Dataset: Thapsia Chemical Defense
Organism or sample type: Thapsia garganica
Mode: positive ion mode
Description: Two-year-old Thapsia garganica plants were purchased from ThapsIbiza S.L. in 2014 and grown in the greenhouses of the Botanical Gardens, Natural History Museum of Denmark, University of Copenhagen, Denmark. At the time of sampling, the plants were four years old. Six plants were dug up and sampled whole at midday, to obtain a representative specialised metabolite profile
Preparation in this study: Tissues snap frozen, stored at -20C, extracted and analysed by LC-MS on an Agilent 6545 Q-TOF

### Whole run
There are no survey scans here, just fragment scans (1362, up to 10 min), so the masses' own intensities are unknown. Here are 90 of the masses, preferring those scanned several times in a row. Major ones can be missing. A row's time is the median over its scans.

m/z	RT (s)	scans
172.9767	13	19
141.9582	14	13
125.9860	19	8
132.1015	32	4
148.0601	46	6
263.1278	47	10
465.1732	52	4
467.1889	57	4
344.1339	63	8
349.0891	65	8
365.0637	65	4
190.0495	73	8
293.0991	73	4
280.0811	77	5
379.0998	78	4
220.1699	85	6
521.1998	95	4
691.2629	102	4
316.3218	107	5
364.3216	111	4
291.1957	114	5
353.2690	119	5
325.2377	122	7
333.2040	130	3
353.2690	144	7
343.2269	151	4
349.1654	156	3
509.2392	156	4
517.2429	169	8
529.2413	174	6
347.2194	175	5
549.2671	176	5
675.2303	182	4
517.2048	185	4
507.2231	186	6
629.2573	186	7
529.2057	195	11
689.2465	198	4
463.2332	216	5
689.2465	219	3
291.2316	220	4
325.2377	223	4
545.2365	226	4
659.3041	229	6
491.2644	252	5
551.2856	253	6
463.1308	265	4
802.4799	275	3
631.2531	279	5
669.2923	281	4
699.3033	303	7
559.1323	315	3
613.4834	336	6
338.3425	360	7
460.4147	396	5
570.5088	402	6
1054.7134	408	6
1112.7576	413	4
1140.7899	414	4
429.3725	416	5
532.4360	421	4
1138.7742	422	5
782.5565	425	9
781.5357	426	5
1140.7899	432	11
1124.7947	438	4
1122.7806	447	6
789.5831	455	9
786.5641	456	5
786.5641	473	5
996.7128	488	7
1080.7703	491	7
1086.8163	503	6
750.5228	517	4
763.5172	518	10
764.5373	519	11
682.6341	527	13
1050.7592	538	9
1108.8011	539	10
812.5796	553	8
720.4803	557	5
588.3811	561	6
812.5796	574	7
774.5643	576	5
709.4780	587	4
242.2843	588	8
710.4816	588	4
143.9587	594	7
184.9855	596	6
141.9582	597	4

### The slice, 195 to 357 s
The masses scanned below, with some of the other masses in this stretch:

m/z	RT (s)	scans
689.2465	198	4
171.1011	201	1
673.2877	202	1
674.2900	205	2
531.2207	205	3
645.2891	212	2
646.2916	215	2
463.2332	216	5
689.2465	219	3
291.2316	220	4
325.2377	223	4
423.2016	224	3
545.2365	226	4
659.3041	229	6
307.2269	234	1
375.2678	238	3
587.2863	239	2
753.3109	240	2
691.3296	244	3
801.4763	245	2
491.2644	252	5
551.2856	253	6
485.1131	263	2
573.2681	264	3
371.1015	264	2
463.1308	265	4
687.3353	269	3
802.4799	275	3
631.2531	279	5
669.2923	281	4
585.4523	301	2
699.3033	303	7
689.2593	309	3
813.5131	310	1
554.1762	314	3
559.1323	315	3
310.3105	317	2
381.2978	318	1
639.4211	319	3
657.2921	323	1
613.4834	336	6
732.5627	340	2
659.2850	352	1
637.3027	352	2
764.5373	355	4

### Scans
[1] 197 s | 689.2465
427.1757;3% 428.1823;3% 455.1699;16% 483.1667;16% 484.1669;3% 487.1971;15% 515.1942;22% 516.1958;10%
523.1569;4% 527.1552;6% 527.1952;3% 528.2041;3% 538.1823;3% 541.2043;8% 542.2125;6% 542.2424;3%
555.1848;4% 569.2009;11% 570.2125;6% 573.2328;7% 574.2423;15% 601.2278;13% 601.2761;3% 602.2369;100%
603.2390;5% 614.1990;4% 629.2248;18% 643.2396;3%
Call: Tentative formulas, best first: C38H38N2NaO9+, score 0.25. Mass differences fit C2H4O2 to 629.2248.

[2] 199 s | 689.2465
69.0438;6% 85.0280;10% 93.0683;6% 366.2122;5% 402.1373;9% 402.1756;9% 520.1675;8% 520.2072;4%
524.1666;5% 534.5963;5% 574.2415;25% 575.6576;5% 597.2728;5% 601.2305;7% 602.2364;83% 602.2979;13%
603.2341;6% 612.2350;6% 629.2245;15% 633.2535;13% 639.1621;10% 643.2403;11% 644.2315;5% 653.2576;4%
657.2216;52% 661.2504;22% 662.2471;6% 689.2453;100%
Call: Tentative formulas, best first: C38H38N2NaO9+, score 0.44; C35H42KN2O10+, score 0.18; C35H37N4O11+, score 0.13. Mass differences fit CO to 661.2504, CH4O to 657.2216, CH2O2 to 643.2403, C2H4O2 to 629.2245. Small ions: 85.0280 C4H5O2+, 69.0438 C3H5N2+.

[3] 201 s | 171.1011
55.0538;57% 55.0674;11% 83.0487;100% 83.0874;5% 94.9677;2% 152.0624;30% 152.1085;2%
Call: The ion is C9H15O3+. Confidence 0.99.
Structure candidates for C9H14O3 [M+H]+, most likely first: 0.13 4-hydroxybut-2-enyl 3-methylbut-2-enoate, CC(C)=CC(=O)OCC=CCO; 0.12 4-hydroxybut-2-enyl 2-methylbut-2-enoate, CC=C(C)C(=O)OCC=CCO; 0.09 3-oxobutyl 2-methylbut-2-enoate, CC=C(C)C(=O)OCCC(C)=O; 0.05 3-oxobutyl 3-methylbut-2-enoate, CC(=O)CCOC(=O)C=C(C)C; 0.61 other
Fragment ions: 83.0487 C5H7O+ (loss of C4H8O2); 55.0538 C4H7+

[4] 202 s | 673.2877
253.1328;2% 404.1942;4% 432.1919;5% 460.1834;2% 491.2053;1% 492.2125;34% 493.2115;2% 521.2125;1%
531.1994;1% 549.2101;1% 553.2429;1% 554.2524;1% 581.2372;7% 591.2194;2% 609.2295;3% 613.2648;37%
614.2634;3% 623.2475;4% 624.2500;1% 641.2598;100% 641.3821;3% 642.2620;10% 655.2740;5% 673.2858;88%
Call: Ion C36H41N4O9+, likely [M+H]+ of C36H40N4O9; structure open. Confidence 0.98. Likely class: Tetrapyrroles and derivatives.
Fragment ions: 673.2858 precursor; 655.2740 C36H39N4O8+ (loss of H2O); 641.2598 C35H37N4O8+ (loss of CH4O); 613.2648 C34H37N4O7+ (loss of C2H4O2); 581.2372 C33H33N4O6+ (loss of C3H8O3)

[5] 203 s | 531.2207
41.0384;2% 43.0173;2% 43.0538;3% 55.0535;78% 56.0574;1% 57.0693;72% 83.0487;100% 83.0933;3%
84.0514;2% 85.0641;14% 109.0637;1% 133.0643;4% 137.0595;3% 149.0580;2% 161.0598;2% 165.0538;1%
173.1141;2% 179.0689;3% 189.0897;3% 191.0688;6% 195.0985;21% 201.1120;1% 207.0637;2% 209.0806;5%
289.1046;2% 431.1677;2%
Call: [M+Na]+ of C26H36O10; a weak lead is CC=C(C)C(=O)OC(c1cc(OC)c2c(c1)OCO2)C(C)OC(=O)C(C)(O)C(C)OC(=O)CC(C)C or something close to it. Confidence 0.53. Likely class: Benzodioxoles.
Structure candidates for C26H36O10 [M+Na]+, most likely first: 0.34 CC=C(C)C(=O)OC(c1cc(OC)c2c(c1)OCO2)C(C)OC(=O)C(C)(O)C(C)OC(=O)CC(C)C; 0.15 CC=C(C)C(=O)OC(c1cc(OC)c2c(c1)OCO2)C(C)OC(=O)C(C)(O)C(C)OC(=O)C(C)CC; 0.05 COc1cc(C(OC(=O)C=C(C)C)C(C)OC(=O)C(C)(O)C(C)OC(=O)CC(C)C)cc2c1OCO2; 0.46 other
Fragment ions: 209.0806 C11H13O4+; 195.0985 C9H16NaO3+; 191.0688 C11H11O3+; 133.0643 C9H9O+; 85.0641 C5H9O+; 83.0487 C5H7O+; 57.0693 C4H9+; 55.0535 C4H7+

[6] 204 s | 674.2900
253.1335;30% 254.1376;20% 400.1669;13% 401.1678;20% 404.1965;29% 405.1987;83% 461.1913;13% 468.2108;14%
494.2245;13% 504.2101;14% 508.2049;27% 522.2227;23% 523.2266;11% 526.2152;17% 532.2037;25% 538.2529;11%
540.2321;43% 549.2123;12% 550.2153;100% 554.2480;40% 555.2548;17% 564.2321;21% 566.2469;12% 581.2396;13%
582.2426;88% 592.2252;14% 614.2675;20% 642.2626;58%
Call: Ion C36H41N4O9+, likely [M+H]+ of C36H40N4O9; structure open. The selected precursor is its M+1 isotope peak. Confidence 0.80.

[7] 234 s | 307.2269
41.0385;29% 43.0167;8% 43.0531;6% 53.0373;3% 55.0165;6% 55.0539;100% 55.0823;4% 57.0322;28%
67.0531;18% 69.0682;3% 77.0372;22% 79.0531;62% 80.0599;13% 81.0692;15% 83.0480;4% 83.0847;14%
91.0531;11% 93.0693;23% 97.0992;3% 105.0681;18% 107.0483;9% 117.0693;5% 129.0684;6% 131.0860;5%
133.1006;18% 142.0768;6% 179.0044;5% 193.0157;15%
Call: Ion C19H31O3+, likely [M+H]+ of C19H30O3; structure open. Confidence 0.83.
Fragment ions: 133.1006 C10H13+; 131.0860 C10H11+; 129.0684 C10H9+; 117.0693 C9H9+; 107.0483 C7H7O+; 93.0693 C7H9+; 91.0531 C7H7+; 83.0847 C6H11+; 83.0480 C5H7O+; 81.0692 C6H9+; 79.0531 C6H7+; 77.0372 C6H5+; 67.0531 C5H7+; 57.0322 C3H5O+; 55.0539 C4H7+; 55.0165 C3H3O+; 43.0531 C3H7+; 43.0167 C2H3O+; 41.0385 C3H5+

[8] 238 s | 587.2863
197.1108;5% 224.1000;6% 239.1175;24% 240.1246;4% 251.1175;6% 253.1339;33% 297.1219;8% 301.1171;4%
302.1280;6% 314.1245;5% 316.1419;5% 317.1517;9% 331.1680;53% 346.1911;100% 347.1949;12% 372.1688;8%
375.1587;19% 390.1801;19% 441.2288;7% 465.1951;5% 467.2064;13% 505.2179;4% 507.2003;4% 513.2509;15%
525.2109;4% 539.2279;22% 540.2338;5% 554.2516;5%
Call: Ion C33H39N4O6+, likely [M+H]+ of C33H38N4O6; structure open. Confidence 0.90. Likely class: Tetrapyrroles and derivatives.
Structure candidates for C33H38N4O6 [M+H]+, most likely first: 0.07 CCC1=C(C)C(=Cc2[nH]c(C=C3N=C(C=C4NC(=O)C(C)=C4CC)C(C)=C3CCC(=O)O)c(CCC(=O)O)c2C)NC1=O; 0.05 CCC1=C(C)C(=O)NC1=CC1=NC(=Cc2[nH]c(C=C3NC(=O)C(C)=C3CC)c(C)c2CCC(=O)O)C(CCC(=O)O)=C1C; 0.88 other
Fragment ions: 539.2279 C31H31N4O5+; 525.2109 C30H29N4O5+; 513.2509 C30H33N4O4+ (loss of C3H6O2); 507.2003 C30H27N4O4+; 467.2064 C28H27N4O3+; 441.2288 C27H29N4O2+; 390.1801 C23H24N3O3+; 375.1587 C24H23O4+; 372.1688 C23H22N3O2+; 346.1911 C22H24N3O+; 331.1680 C23H23O2+; 317.1517 C22H21O2+; 316.1419 C20H18N3O+; 302.1280 C19H16N3O+; 297.1219 C17H17N2O3+; 253.1339 C16H17N2O+; 251.1175 C16H15N2O+; 239.1175 C15H15N2O+

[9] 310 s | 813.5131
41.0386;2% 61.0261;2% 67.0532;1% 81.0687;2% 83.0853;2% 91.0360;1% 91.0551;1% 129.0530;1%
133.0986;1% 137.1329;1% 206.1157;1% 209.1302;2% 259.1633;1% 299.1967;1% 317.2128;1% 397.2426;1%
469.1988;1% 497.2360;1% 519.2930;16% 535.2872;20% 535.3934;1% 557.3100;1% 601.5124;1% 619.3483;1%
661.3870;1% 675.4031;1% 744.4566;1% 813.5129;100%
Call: Ion formula probably C45H74NaO11+. Confidence 0.59.
Fragment ions: 813.5129 precursor; 675.4031 C36H60NaO10+; 661.3870 C35H58NaO10+; 601.5124 C37H70NaO4+; 535.3934 C30H56NaO6+; 397.2426 C18H37O9+; 299.1967 C18H28NaO2+; 137.1329 C10H17+; 129.0530 C4H10NaO3+; 91.0551 C7H7+; 83.0853 C6H11+; 81.0687 C6H9+; 67.0532 C5H7+; 41.0386 C3H5+

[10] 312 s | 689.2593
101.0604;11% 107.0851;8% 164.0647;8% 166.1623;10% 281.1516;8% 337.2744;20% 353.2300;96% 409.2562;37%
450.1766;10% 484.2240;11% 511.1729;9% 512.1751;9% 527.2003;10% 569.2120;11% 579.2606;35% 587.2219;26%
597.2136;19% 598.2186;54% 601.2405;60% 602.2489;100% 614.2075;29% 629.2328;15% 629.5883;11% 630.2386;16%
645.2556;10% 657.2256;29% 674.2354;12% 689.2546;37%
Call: Small ions: 107.0851 C8H11+, 101.0604 C5H9O2+.

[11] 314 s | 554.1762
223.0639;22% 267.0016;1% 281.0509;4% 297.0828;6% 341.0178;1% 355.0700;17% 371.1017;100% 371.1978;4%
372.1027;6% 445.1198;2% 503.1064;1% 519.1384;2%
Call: Reads as siloxane background ion. Confidence 0.95.

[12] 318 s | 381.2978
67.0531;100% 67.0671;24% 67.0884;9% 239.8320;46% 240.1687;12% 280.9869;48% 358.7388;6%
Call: The ion is C21H42NaO4+. Another ion of the same compound would help confirm this. Some main peaks are unassigned, so the spectrum may be mixed.

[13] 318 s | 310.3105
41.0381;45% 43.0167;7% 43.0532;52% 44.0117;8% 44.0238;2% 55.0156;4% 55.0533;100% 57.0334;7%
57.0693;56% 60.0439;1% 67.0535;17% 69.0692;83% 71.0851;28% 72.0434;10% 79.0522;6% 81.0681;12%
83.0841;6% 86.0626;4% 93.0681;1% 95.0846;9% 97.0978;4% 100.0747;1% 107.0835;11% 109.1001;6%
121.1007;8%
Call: The ion is C20H40NO+. Confidence 0.99.
Fragment ions: 121.1007 C9H13+; 109.1001 C8H13+; 95.0846 C7H11+; 83.0841 C6H11+; 72.0434 C3H6NO+; 71.0851 C5H11+; 69.0692 C5H9+; 67.0535 C5H7+; 57.0693 C4H9+; 57.0334 C3H5O+; 55.0533 C4H7+; 43.0532 C3H7+; 43.0167 C2H3O+; 41.0381 C3H5+

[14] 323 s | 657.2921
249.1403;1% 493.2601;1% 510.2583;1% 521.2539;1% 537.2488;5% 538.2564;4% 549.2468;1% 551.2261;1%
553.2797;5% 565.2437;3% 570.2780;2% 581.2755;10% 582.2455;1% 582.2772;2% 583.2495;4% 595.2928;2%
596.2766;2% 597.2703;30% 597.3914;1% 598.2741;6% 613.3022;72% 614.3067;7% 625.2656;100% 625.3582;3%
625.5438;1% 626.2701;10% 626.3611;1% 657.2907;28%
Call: Ion formula probably C36H41N4O8+. A better scan would help confirm this. Confidence 0.70.
Fragment ions: 657.2907 precursor; 625.2656 C35H37N4O7+ (loss of CH4O); 613.3022 C35H41N4O6+ (loss of CO2); 597.2703 C34H37N4O6+ (loss of C2H4O2); 583.2495 C33H35N4O6+ (loss of C3H6O2); 581.2755 C34H37N4O5+ (loss of C2H4O3)

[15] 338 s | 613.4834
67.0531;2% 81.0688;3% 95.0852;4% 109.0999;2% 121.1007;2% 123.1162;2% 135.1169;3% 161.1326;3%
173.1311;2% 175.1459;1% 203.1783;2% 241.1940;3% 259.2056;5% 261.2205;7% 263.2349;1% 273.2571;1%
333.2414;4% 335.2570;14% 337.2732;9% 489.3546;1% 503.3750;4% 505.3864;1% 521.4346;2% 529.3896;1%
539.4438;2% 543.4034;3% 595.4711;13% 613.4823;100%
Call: Ion formula probably C39H65O5+.
Fragment ions: 613.4823 precursor; 595.4711 C39H63O4+ (loss of H2O); 543.4034 C34H55O5+ (loss of C5H10); 539.4438 C36H59O3+ (loss of C3H6O2); 529.3896 C33H53O5+ (loss of C6H12); 521.4346 C36H57O2+ (loss of C3H8O3); 505.3864 C31H53O5+; 503.3750 C31H51O5+; 489.3546 C30H49O5+; 337.2732 C21H37O3+; 335.2570 C21H35O3+; 333.2414 C21H33O3+; 273.2571 C20H33+; 263.2349 C18H31O+; 261.2205 C18H29O+; 259.2056 C18H27O+; 241.1940 C18H25+; 203.1783 C15H23+; 173.1311 C13H17+; 161.1326 C12H17+; 135.1169 C10H15+; 123.1162 C9H15+; 121.1007 C9H13+; 109.0999 C8H13+; 95.0852 C7H11+; 81.0688 C6H9+; 67.0531 C5H7+

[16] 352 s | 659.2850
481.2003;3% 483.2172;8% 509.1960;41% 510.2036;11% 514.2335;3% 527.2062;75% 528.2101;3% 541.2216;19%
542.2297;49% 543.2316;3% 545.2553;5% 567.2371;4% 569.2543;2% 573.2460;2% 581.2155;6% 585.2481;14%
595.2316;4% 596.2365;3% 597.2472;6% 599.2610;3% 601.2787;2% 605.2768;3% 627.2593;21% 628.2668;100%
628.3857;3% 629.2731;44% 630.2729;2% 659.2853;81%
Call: Ion C37H40N4NaO6+, likely [M+Na]+ of C37H40N4O6; structure open. Confidence 0.72. Likely class: Tetrapyrroles and derivatives.
Structure candidates for C37H40N4O6 [M+Na]+, most likely first: 0.19 C=CC1=C(C)C2=CC3=NC(=C(CC(=O)OC)C4=NC(=CC5=NC(=CC1=N2)C(C)=C5CC)C(C)=C4C(=O)OC)C(CCC(=O)OC)C3C; 0.19 C=Cc1c2[nH]c(c1C)C=C1NC(=C3c4[nH]c(c(C)c4C(=O)C3C(=O)OC)C=c3[nH]c(c(C=O)c3CC)=C2)C(CCC(=O)OCC)C1C; 0.62 other
Fragment ions: 659.2853 precursor; 628.2668 C36H37N4NaO5+•; 627.2593 C36H36N4NaO5+ (loss of CH4O); 545.2553 C34H33N4O3+

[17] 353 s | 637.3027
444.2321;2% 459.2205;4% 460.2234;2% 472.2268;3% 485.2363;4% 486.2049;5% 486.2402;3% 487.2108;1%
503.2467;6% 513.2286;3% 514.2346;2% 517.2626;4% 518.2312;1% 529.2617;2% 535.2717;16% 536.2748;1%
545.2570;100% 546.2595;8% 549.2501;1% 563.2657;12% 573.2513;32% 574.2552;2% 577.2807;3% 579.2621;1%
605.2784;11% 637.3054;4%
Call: Comes out with scan 16, and the two masses fit one molecule, C37H40N4O6, as [M+Na]+ there and [M+H]+ here. So this ion is probably C37H41N4O6+.
Structure candidates for C37H40N4O6 [M+H]+, most likely first: 0.26 C=Cc1c(C)c2cc3nc(c(CC(=O)OC)c4nc(cc5[nH]c(cc1[nH]2)c(C)c5CC)C(C)=C4C(=O)OC)C(=CCC(=O)OC)C3C; 0.03 C=Cc1c(C)c2cc3nc(c(CCC(=O)OC)c4nc(cc5[nH]c(cc1[nH]2)c(C)c5CC)C(C)=C4C(=O)OC)C(CCC(=O)O)=C3C; 0.71 other
Fragment ions: 637.3054 precursor; 605.2784 C36H37N4O5+ (loss of CH4O); 573.2513 C35H33N4O4+; 563.2657 C34H35N4O4+ (loss of C3H6O2); 545.2570 C34H33N4O3+ (loss of C3H8O3); 535.2717 C33H35N4O3+; 486.2049 C33H28NO3+; 459.2205 C23H31N4O6+

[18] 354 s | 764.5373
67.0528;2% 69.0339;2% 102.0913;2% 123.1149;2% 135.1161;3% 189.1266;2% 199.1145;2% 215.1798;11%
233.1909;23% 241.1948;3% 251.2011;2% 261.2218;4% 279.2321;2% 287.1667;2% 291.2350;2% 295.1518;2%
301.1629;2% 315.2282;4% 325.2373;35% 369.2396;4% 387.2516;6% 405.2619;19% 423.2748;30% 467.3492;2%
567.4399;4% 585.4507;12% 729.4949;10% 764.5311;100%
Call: Mass differences fit H2O + NH3 to 729.4949. Small ions: 135.1161 C10H15+, 69.0339 C4H5O+.

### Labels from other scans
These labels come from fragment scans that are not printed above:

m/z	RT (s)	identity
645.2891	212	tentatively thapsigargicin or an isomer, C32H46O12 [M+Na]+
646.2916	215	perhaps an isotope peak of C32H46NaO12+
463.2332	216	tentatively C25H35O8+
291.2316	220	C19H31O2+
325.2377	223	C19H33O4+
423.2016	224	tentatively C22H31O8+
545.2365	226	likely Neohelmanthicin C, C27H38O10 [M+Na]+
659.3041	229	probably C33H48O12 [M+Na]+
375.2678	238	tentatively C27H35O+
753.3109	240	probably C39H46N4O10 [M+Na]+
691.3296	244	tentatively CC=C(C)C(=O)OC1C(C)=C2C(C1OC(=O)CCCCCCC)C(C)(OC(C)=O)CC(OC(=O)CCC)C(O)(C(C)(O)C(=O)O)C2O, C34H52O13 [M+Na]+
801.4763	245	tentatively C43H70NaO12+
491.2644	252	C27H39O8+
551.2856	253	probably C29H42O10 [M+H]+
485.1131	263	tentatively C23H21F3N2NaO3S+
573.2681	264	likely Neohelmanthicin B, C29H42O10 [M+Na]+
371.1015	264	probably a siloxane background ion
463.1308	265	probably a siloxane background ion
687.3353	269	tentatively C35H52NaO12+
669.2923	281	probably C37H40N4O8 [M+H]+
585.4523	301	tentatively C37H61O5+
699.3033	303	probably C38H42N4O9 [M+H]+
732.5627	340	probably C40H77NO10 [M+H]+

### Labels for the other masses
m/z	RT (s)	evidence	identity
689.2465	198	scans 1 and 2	unknown
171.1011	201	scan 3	C9H15O3+
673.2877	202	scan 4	probably C36H40N4O9 [M+H]+
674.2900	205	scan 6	perhaps an isotope peak of C36H41N4O9+
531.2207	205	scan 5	tentatively CC=C(C)C(=O)OC(c1cc(OC)c2c(c1)OCO2)C(C)OC(=O)C(C)(O)C(C)OC(=O)CC(C)C or an isomer, C26H36O10 [M+Na]+
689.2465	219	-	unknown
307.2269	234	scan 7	probably C19H30O3 [M+H]+
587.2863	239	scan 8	probably C33H38N4O6 [M+H]+
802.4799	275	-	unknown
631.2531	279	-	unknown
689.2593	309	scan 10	unknown
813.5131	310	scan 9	tentatively C45H74NaO11+
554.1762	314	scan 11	probably a siloxane background ion
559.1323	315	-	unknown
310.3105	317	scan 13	C20H40NO+
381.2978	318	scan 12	probably C21H42NaO4+ (the spectrum may be mixed)
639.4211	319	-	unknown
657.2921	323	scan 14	tentatively C36H41N4O8+
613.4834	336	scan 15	tentatively C39H65O5+
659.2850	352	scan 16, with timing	probably [M+Na]+ of the molecule that gives 637.3027 (C37H40N4O6)
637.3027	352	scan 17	probably C37H40N4O6 [M+H]+
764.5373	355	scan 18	unknown

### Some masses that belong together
- At 352 s, 2 masses probably come from one molecule, C37H40N4O6: 637.3027 [M+H]+ and 659.2850 [M+Na]+.